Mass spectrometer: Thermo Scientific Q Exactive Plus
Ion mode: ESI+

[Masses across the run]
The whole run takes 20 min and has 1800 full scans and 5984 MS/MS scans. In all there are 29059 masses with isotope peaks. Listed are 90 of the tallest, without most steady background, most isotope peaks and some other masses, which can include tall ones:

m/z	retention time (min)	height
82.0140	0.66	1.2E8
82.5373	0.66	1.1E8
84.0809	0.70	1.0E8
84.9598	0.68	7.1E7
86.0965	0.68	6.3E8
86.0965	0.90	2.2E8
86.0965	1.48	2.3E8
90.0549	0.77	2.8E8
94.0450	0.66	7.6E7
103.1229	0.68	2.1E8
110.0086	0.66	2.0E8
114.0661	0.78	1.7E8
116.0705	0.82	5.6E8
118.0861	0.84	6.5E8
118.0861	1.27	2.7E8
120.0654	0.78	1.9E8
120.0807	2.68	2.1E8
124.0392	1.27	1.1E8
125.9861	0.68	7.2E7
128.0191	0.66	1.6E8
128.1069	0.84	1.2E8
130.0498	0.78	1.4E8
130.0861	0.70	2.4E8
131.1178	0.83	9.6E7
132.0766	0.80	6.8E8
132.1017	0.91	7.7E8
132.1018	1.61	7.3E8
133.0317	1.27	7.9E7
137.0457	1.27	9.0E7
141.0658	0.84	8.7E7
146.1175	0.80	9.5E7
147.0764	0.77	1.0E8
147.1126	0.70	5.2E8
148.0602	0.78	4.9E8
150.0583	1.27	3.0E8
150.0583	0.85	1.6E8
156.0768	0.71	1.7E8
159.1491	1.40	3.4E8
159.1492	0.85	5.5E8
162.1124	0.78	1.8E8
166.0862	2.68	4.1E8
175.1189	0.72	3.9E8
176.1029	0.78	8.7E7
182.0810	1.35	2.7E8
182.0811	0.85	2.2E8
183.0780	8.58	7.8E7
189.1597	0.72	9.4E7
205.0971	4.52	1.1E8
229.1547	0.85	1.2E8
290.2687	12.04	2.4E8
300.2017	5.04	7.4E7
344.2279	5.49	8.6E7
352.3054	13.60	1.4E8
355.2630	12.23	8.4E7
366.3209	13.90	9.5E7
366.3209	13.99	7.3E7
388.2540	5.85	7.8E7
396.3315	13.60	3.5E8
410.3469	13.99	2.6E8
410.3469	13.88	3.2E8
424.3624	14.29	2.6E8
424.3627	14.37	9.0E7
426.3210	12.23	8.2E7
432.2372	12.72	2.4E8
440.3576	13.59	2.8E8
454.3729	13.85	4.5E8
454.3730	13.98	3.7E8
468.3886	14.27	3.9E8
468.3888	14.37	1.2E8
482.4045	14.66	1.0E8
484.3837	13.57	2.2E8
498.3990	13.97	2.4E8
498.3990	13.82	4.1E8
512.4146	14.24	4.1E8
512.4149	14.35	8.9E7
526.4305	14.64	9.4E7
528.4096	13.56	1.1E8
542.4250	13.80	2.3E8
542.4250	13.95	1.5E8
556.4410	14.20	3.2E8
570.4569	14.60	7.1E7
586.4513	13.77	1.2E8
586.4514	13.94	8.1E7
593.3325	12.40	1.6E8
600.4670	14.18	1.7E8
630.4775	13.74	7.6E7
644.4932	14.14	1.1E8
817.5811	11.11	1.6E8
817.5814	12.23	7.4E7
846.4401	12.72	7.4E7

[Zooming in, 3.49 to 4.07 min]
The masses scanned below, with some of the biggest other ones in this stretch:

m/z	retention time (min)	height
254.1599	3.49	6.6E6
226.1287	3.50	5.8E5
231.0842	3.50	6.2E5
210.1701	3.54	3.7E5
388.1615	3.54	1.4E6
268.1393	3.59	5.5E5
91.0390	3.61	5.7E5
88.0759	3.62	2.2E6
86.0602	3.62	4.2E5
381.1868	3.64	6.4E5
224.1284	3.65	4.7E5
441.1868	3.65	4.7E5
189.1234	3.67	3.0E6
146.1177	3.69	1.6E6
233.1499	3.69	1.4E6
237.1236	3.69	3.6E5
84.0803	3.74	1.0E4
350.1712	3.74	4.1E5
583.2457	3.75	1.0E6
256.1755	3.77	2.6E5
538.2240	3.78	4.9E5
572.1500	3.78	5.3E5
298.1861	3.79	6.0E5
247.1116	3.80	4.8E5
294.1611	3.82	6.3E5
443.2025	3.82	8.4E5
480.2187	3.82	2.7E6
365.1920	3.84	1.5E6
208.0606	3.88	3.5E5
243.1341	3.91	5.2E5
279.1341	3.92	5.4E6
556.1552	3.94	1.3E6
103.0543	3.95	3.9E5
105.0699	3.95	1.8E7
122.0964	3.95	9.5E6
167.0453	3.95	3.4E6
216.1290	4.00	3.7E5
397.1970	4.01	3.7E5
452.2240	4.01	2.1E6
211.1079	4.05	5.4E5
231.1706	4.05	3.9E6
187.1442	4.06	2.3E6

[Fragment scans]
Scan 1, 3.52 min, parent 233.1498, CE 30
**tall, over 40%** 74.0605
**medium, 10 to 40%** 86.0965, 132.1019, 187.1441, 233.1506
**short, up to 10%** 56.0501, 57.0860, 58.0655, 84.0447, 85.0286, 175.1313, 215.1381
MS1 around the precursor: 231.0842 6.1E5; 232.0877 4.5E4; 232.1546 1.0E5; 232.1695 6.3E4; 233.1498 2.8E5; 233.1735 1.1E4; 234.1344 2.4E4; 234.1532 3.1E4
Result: Likely formula C10H20N2O4 ([M+H]+, ion C10H21N2O4+). (p = 0.99). Likely class: Carboxylic acids and derivatives.
Peaks:
- 233.1506 = precursor
- 215.1381 = C10H19N2O3+ (H2O lost)
- 187.1441 = C9H19N2O2+ (CH2O2 lost)
- 132.1019 = C6H14NO2+
- 86.0965 = C5H12N+
- 74.0605 = C3H8NO+
- 56.0501 = C3H6N+

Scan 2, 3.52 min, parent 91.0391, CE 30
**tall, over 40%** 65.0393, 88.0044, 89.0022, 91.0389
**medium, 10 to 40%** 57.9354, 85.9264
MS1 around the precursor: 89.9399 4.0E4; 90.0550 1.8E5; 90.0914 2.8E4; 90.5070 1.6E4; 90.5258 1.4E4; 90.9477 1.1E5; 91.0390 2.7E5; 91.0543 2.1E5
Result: Ion formula probably C3H7O3+. The spectrum may be mixed.

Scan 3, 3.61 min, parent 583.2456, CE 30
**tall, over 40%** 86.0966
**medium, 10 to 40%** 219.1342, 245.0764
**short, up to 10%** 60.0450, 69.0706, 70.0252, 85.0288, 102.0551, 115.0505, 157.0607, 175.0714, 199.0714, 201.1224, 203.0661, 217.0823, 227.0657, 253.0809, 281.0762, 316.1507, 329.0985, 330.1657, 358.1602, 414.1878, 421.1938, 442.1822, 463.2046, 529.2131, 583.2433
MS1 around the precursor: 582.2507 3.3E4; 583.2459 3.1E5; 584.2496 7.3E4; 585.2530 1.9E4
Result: Tentative formulas, best first: C22H39N4O14+, score 0.57. If right, neutral C22H38N4O14, [M+H]+. If C22H39N4O14+: fragments: 442.1822 C19H28N3O9+, 421.1938 C16H29N4O9+, 358.1602 C15H24N3O7+, 329.0985 C13H17N2O8+, 316.1507 C13H22N3O6+, 245.0764 C9H13N2O6+, 219.1342 C9H19N2O4+, 217.0823 C8H13N2O5+, 203.0661 C7H11N2O5+, 157.0607 C6H9N2O3+, 102.0551 C4H8NO2+, 86.0966 C5H12N+.

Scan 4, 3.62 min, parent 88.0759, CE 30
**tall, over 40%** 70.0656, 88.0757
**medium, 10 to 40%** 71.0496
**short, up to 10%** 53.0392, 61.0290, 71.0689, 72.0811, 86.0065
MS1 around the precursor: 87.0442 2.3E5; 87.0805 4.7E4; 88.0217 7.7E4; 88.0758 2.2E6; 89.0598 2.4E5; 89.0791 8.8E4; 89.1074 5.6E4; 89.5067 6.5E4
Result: Likely formula C4H9NO ([M+H]+, ion C4H10NO+). (p = 0.95).
Peaks:
- 88.0757 = precursor
- 71.0496 = C4H7O+ (NH3 lost)
- 70.0656 = C4H8N+ (H2O lost)
- 53.0392 = C4H5+ (H2O + NH3 lost)
Candidates for C4H9NO [M+H]+, with the chance of each:
- 3-iminobutan-2-ol, CC(=N)C(C)O (0.13)
- 4-iminobutan-2-ol, CC(O)CC=N (0.08)
- 4-iminobutan-1-ol, N=CCCCO (0.05)
- other (0.74)

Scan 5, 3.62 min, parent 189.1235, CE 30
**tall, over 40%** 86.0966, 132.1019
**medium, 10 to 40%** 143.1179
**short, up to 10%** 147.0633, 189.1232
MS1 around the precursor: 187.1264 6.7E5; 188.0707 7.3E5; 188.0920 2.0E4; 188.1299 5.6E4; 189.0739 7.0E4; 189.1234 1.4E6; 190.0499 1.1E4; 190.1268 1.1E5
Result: Likely formula C8H16N2O3 ([M+H]+, ion C8H17N2O3+). (p = 0.97). Likely class: Carboxylic acids and derivatives.
Peaks:
- 189.1232 = precursor
- 143.1179 = C7H15N2O+ (CH2O2 lost)
- 132.1019 = C6H14NO2+ (C2H3NO lost)
- 86.0966 = C5H12N+
Candidates for C8H16N2O3 [M+H]+, with the chance of each:
- Gly-Ile, CCC(C)C(NC(=O)CN)C(=O)O (0.15)
- Gly-Leu, CC(C)CC(NC(=O)CN)C(=O)O (0.12)
- other (0.73)

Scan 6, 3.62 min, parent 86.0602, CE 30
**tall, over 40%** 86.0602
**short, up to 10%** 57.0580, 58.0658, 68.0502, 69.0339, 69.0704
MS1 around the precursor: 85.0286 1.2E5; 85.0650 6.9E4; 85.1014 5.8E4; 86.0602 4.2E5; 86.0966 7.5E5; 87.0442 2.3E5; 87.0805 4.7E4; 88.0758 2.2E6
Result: Likely formula C4H7NO ([M+H]+, ion C4H8NO+). (p = 0.95) The spectrum may be mixed.
Peaks:
- 86.0602 = precursor
- 69.0339 = C4H5O+ (NH3 lost)
- 68.0502 = C4H6N+ (H2O lost)
- 58.0658 = C3H8N+ (CO lost)
Candidates, with the chance of each:
- 2-Pyrrolidinone, OC1=NCCC1 as [M+H]+ (0.12)
- gamma-Aminobutyric acid, NCCCC(=O)O as [M+H-H2O]+ (0.04)
- other (0.84)

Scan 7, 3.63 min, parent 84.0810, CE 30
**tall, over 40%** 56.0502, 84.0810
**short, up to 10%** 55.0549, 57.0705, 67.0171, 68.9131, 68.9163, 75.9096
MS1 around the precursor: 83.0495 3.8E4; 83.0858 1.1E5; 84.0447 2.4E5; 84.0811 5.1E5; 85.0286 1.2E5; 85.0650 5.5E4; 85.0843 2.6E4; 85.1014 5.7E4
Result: Composition C5H10N+; not identified further. (p = 1.00).
Peaks:
- 84.0810 = precursor
- 57.0705 = C4H9+ (HCN lost)
- 56.0502 = C3H6N+ (C2H4 lost)
- 55.0549 = C4H7+ (CH3N lost)
Candidates, with the chance of each:
- Prolinol, OCC1CCCN1 as [M+H-H2O]+ (0.20)
- piperidin-3-ol, OC1CCCNC1 as [M+H-H2O]+ (0.10)
- Tetrahydropyridine, C1=CNCCC1 as [M+H]+ (0.05)
- other (0.65)

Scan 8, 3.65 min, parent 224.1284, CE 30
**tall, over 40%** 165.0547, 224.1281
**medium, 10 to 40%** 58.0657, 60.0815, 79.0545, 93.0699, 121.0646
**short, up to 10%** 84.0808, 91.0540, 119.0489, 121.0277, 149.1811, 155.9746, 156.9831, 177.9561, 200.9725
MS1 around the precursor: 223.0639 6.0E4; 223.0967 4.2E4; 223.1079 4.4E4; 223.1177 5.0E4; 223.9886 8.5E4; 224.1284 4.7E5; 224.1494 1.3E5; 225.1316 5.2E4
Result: Composition C12H18NO3+; not identified further. (p = 1.00).
Peaks:
- 224.1281 = precursor
- 165.0547 = C9H9O3+ (C3H9N lost)
- 121.0646 = C8H9O+
- 121.0277 = C7H5O2+
- 119.0489 = C8H7O+
- 93.0699 = C7H9+
- 91.0540 = C7H7+
- 84.0808 = C5H10N+
- 79.0545 = C6H7+
- 60.0815 = C3H10N+
- 58.0657 = C3H8N+

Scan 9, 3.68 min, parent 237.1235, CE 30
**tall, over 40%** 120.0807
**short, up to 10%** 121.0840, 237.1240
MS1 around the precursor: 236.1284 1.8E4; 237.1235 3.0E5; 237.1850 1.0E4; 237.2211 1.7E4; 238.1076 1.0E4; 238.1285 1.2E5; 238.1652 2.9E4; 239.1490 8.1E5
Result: Low-mass fragments fit 120.0807 C8H10N+.

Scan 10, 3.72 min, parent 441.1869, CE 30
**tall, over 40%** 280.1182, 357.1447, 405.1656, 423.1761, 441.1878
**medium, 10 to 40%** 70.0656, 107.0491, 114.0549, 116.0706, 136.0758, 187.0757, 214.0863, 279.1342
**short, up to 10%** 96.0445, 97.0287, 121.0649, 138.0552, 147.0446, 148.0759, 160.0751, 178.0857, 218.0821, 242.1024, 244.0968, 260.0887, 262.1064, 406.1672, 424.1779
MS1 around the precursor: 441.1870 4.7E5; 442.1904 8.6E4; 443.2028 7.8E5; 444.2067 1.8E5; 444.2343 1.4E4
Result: Likely formula C20H28N2O9 ([M+H]+, ion C20H29N2O9+). (p = 0.80).
Peaks:
- 441.1878 = precursor
- 423.1761 = C20H27N2O8+ (H2O lost)
- 405.1656 = C20H25N2O7+ (2 H2O lost)
- 357.1447 = C19H21N2O5+
- 280.1182 = C14H18NO5+
- 279.1342 = C14H19N2O4+
- 262.1064 = C14H16NO4+
- 242.1024 = C11H16NO5+
- 218.0821 = C12H12NO3+
- 214.0863 = C13H12NO2+
- 187.0757 = C12H11O2+
- 178.0857 = C10H12NO2+
- 160.0751 = C10H10NO+
- 148.0759 = C9H10NO+
- 147.0446 = C9H7O2+
- 138.0552 = C7H8NO2+
- 136.0758 = C8H10NO+
- 121.0649 = C8H9O+
- 116.0706 = C5H10NO2+
- 114.0549 = C5H8NO2+
- 107.0491 = C7H7O+
- 97.0287 = C5H5O2+
- 96.0445 = C5H6NO+
- 70.0656 = C4H8N+
Candidates for C20H28N2O9 [M+H]+, with the chance of each:
- O=C(CNC(Cc1ccc(O)cc1)C(=O)N1CCCC1C(=O)O)C(O)C(O)C(O)CO (in silico) (0.09)
- O=C(O)C1CCCN1C(=O)C(Cc1ccc(O)cc1)NCC1(O)OC(CO)C(O)C1O (in silico) (0.05)
- other (0.86)

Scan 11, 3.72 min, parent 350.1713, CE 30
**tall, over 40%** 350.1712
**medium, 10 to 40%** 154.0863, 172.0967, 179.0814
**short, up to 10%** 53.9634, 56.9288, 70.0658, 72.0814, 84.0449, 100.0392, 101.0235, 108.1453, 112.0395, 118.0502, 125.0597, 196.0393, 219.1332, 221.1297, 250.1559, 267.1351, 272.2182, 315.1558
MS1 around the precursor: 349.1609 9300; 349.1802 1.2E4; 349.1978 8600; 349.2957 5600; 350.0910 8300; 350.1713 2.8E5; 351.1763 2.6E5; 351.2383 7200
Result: Losses from the precursor: C5H7NO3 to 221.1297. Low-mass fragments fit 172.0967 C8H14NO3+, 154.0863 C8H12NO2+, 125.0597 C7H9O2+, 118.0502 C4H8NO3+, 112.0395 C5H6NO2+, 101.0235 C4H5O3+, 100.0392 C4H6NO2+, 84.0449 C4H6NO+, 72.0814 C4H10N+, 70.0658 C4H8N+.

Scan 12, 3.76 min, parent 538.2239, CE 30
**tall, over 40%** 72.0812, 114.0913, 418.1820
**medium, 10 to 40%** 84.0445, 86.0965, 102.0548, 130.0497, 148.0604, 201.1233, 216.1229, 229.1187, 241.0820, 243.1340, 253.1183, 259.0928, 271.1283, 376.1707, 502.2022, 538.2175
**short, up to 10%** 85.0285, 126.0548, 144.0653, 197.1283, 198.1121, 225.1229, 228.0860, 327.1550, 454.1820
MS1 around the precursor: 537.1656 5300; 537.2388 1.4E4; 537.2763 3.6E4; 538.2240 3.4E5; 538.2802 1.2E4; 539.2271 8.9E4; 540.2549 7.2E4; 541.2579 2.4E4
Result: Ion formula probably C21H36N3O13+. (p = 0.57).
Peaks:
- 502.2022 = C21H32N3O11+ (2 H2O lost)
- 454.1820 = C20H28N3O9+
- 418.1820 = C17H28N3O9+
- 376.1707 = C15H26N3O8+
- 327.1550 = C15H23N2O6+
- 271.1283 = C12H19N2O5+
- 259.0928 = C10H15N2O6+
- 253.1183 = C12H17N2O4+
- 243.1340 = C11H19N2O4+
- 241.0820 = C10H13N2O5+
- 229.1187 = C10H17N2O4+
- 228.0860 = C10H14NO5+
- 225.1229 = C11H17N2O3+
- 216.1229 = C10H18NO4+
- 201.1233 = C9H17N2O3+
- 198.1121 = C10H16NO3+
- 197.1283 = C10H17N2O2+
- 148.0604 = C5H10NO4+
- 144.0653 = C6H10NO3+
- 130.0497 = C5H8NO3+
- 126.0548 = C6H8NO2+
- 114.0913 = C6H12NO+
- 102.0548 = C4H8NO2+
- 86.0965 = C5H12N+
- 85.0285 = C4H5O2+
- 84.0445 = C4H6NO+
- 72.0812 = C4H10N+

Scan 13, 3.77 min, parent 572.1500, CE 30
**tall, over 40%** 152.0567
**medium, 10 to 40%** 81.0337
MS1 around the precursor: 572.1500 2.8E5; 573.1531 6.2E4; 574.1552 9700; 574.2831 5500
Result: Likely formula C20H26N7O11P ([M+H]+, ion C20H27N7O11P+). (p = 0.96). Likely class: Pyrimidine nucleotides.
Peaks:
- 152.0567 = C5H6N5O+
- 81.0337 = C5H5O+
Candidates for C20H26N7O11P [M+H]+, with the chance of each:
- Cc1cn(C2CC(OP(=O)(O)OCC3OC(n4cnc5c(=O)[nH]c(N)nc54)CC3O)C(CO)O2)c(=O)[nH]c1=O (0.14)
- Cc1cn(C2CC(O)C(COP(=O)(O)OC3CC(n4cnc5c(=O)[nH]c(N)nc54)OC3CO)O2)c(=O)[nH]c1=O (0.12)
- other (0.74)

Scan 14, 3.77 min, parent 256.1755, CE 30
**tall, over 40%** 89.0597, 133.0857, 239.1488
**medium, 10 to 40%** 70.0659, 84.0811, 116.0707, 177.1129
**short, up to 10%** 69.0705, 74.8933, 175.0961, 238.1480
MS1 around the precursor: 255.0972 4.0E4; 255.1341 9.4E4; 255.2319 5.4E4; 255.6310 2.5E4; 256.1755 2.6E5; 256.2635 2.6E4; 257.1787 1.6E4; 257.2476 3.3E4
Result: Likely pentaethylene glycol, OCCOCCOCCOCCOCCO (C10H22O6, [M+NH4]+). (p = 0.89). Likely class: Organooxygen compounds.
Peaks:
- 239.1488 = C10H23O6+ (NH3 lost)
- 177.1129 = C8H17O4+ (piece *CCOCCOCCOCCO)
- 175.0961 = C8H15O4+
- 89.0597 = C4H9O2+ (piece *CCOCCO)
- 69.0705 = C5H9+
Candidates for C10H22O6 [M+NH4]+, with the chance of each:
- pentaethylene glycol, OCCOCCOCCOCCOCCO (0.89)
- other (0.11)

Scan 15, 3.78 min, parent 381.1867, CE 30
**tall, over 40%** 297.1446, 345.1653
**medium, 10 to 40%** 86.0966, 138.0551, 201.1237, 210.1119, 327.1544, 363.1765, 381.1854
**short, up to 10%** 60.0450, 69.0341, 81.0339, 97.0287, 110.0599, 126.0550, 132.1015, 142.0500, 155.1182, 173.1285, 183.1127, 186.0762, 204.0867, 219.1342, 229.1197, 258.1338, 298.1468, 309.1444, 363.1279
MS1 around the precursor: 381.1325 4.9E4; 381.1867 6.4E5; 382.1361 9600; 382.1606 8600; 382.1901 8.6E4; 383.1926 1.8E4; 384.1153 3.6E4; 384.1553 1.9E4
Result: Likely formula C15H28N2O9 ([M+H]+, ion C15H29N2O9+). (p = 0.90). Likely class: Carboxylic acids and derivatives.
Peaks:
- 381.1854 = precursor
- 363.1765 = C15H27N2O8+ (H2O lost)
- 345.1653 = C15H25N2O7+ (2 H2O lost)
- 327.1544 = C15H23N2O6+ (3 H2O lost)
- 297.1446 = C14H21N2O5+
- 258.1338 = C12H20NO5+
- 219.1342 = C9H19N2O4+
- 204.0867 = C8H14NO5+
- 201.1237 = C9H17N2O3+
- 183.1127 = C9H15N2O2+
- 173.1285 = C8H17N2O2+
- 138.0551 = C7H8NO2+
- 132.1015 = C6H14NO2+
- 126.0550 = C6H8NO2+
- 86.0966 = C5H12N+
- 81.0339 = C5H5O+
- 69.0341 = C4H5O+
- 60.0450 = C2H6NO+

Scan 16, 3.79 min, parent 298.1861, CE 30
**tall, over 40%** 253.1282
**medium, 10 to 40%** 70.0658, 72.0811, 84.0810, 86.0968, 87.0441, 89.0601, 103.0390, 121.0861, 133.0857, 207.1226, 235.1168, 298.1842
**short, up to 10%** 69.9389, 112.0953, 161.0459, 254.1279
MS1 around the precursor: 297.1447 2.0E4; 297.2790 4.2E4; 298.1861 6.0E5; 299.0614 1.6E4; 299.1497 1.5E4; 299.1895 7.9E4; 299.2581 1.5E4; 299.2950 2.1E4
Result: Composition C12H28NO7+; not identified further. (p = 1.00). Likely class: Carboxylic acids and derivatives.
Peaks:
- 298.1842 = precursor
- 253.1282 = C10H21O7+ (C2H7N lost)
- 235.1168 = C10H19O6+
- 207.1226 = C9H19O5+ (C3H9NO2 lost)
- 121.0861 = C5H13O3+
- 103.0390 = C4H7O3+
- 89.0601 = C4H9O2+
- 87.0441 = C4H7O2+

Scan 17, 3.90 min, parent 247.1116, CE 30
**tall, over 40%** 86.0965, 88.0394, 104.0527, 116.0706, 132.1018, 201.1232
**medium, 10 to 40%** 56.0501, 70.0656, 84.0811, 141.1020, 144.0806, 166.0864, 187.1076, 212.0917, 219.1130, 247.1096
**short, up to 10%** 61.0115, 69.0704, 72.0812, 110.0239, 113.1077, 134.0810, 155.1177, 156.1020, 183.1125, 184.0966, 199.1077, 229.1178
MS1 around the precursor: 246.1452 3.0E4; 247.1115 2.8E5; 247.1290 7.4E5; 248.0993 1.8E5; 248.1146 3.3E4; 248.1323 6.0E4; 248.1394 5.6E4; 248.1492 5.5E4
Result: Tentatively Methionylproline, CSCCC(N)C(=O)N1CCCC1C(=O)O or a related isomer (C10H18N2O3S, [M+H]+). (p = 0.68) Likely class: Carboxylic acids and derivatives. The spectrum may be mixed.
Peaks:
- 247.1096 = precursor
- 201.1232 = C9H17N2O3+ (CH2S lost)
- 199.1077 = C9H15N2O3+ (CH4S lost)
- 187.1076 = C8H15N2O3+ (C2H4S lost)
- 184.0966 = C9H14NO3+ (CH5NS lost)
- 183.1125 = C9H15N2O2+ (CH4OS lost)
- 166.0864 = C9H12NO2+
- 156.1020 = C8H14NO2+ (C2H5NOS lost)
- 155.1177 = C8H15N2O+ (C2H4O2S lost)
- 144.0806 = C10H10N+
- 141.1020 = C7H13N2O+
- 134.0810 = C5H12NO3+
- 132.1018 = C6H14NO2+
- 116.0706 = C5H10NO2+
- 113.1077 = C6H13N2+
- 110.0239 = C5H4NO2+
- 104.0527 = C4H10NS+
- 88.0394 = C3H6NO2+
- 86.0965 = C5H12N+
- 84.0811 = C5H10N+
- 72.0812 = C4H10N+
- 70.0656 = C4H8N+
- 69.0704 = C5H9+
- 61.0115 = C2H5S+
- 56.0501 = C3H6N+

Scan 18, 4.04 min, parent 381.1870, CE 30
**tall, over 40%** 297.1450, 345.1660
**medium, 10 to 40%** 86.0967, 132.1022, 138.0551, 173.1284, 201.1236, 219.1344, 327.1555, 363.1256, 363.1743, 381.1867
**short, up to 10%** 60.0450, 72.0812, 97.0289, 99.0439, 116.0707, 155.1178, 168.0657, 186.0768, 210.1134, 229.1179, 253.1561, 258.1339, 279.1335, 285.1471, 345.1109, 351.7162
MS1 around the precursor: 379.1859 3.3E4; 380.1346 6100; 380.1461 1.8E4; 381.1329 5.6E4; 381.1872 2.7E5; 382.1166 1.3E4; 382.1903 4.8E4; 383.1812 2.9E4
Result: Likely formula C15H28N2O9 ([M+H]+, ion C15H29N2O9+). (p = 0.71).
Peaks:
- 381.1867 = precursor
- 345.1660 = C15H25N2O7+ (2 H2O lost)
- 327.1555 = C15H23N2O6+ (3 H2O lost)
- 297.1450 = C14H21N2O5+
- 279.1335 = C14H19N2O4+
- 258.1339 = C12H20NO5+
- 229.1179 = C10H17N2O4+
- 219.1344 = C9H19N2O4+
- 201.1236 = C9H17N2O3+
- 186.0768 = C8H12NO4+
- 173.1284 = C8H17N2O2+
- 168.0657 = C8H10NO3+
- 155.1178 = C8H15N2O+
- 138.0551 = C7H8NO2+
- 132.1022 = C6H14NO2+
- 116.0707 = C5H10NO2+
- 99.0439 = C5H7O2+
- 97.0289 = C5H5O2+
- 86.0967 = C5H12N+
- 72.0812 = C4H10N+
- 60.0450 = C2H6NO+

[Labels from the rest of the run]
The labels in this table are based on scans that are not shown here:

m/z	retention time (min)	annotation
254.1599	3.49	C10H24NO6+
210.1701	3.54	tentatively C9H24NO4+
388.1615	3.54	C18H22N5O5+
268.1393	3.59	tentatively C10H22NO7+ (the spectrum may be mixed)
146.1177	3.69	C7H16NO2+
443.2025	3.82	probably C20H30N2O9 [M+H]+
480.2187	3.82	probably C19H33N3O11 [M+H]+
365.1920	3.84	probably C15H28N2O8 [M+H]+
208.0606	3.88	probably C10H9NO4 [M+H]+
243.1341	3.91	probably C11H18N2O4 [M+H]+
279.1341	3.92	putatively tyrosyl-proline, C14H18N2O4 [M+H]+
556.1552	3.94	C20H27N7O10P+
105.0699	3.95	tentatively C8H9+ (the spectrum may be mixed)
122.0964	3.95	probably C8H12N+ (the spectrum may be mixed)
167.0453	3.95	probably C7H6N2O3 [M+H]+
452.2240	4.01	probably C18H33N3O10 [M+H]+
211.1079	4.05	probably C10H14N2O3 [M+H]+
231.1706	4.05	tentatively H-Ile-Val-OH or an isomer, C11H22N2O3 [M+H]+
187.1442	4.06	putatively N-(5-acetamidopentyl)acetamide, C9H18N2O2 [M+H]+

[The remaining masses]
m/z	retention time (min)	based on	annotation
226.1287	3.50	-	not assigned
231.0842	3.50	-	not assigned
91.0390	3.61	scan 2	tentatively C3H7O3+ (the spectrum may be mixed)
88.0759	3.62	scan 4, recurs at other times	probably C4H9NO [M+H]+ (perhaps background, or a peak's tail)
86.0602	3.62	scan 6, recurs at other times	probably C4H7NO [M+H]+ (the spectrum may be mixed) (perhaps background, or a peak's tail)
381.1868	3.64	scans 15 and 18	probably C15H28N2O9 [M+H]+
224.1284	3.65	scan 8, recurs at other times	C12H18NO3+ (perhaps background, or a peak's tail)
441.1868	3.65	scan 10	probably C20H28N2O9 [M+H]+
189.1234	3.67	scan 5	probably C8H16N2O3 [M+H]+
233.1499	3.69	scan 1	probably C10H20N2O4 [M+H]+
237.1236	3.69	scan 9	not assigned
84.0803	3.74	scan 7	C5H10N+
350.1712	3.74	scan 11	not assigned
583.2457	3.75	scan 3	not assigned
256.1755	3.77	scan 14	likely pentaethylene glycol, C10H22O6 [M+NH4]+, usually a lab contaminant
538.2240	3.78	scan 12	tentatively C21H36N3O13+
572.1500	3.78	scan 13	probably C20H26N7O11P [M+H]+
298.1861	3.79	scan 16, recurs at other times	C12H28NO7+ (perhaps background, or a peak's tail)
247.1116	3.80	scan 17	tentatively Methionylproline or an isomer, C10H18N2O3S [M+H]+ (the spectrum may be mixed)
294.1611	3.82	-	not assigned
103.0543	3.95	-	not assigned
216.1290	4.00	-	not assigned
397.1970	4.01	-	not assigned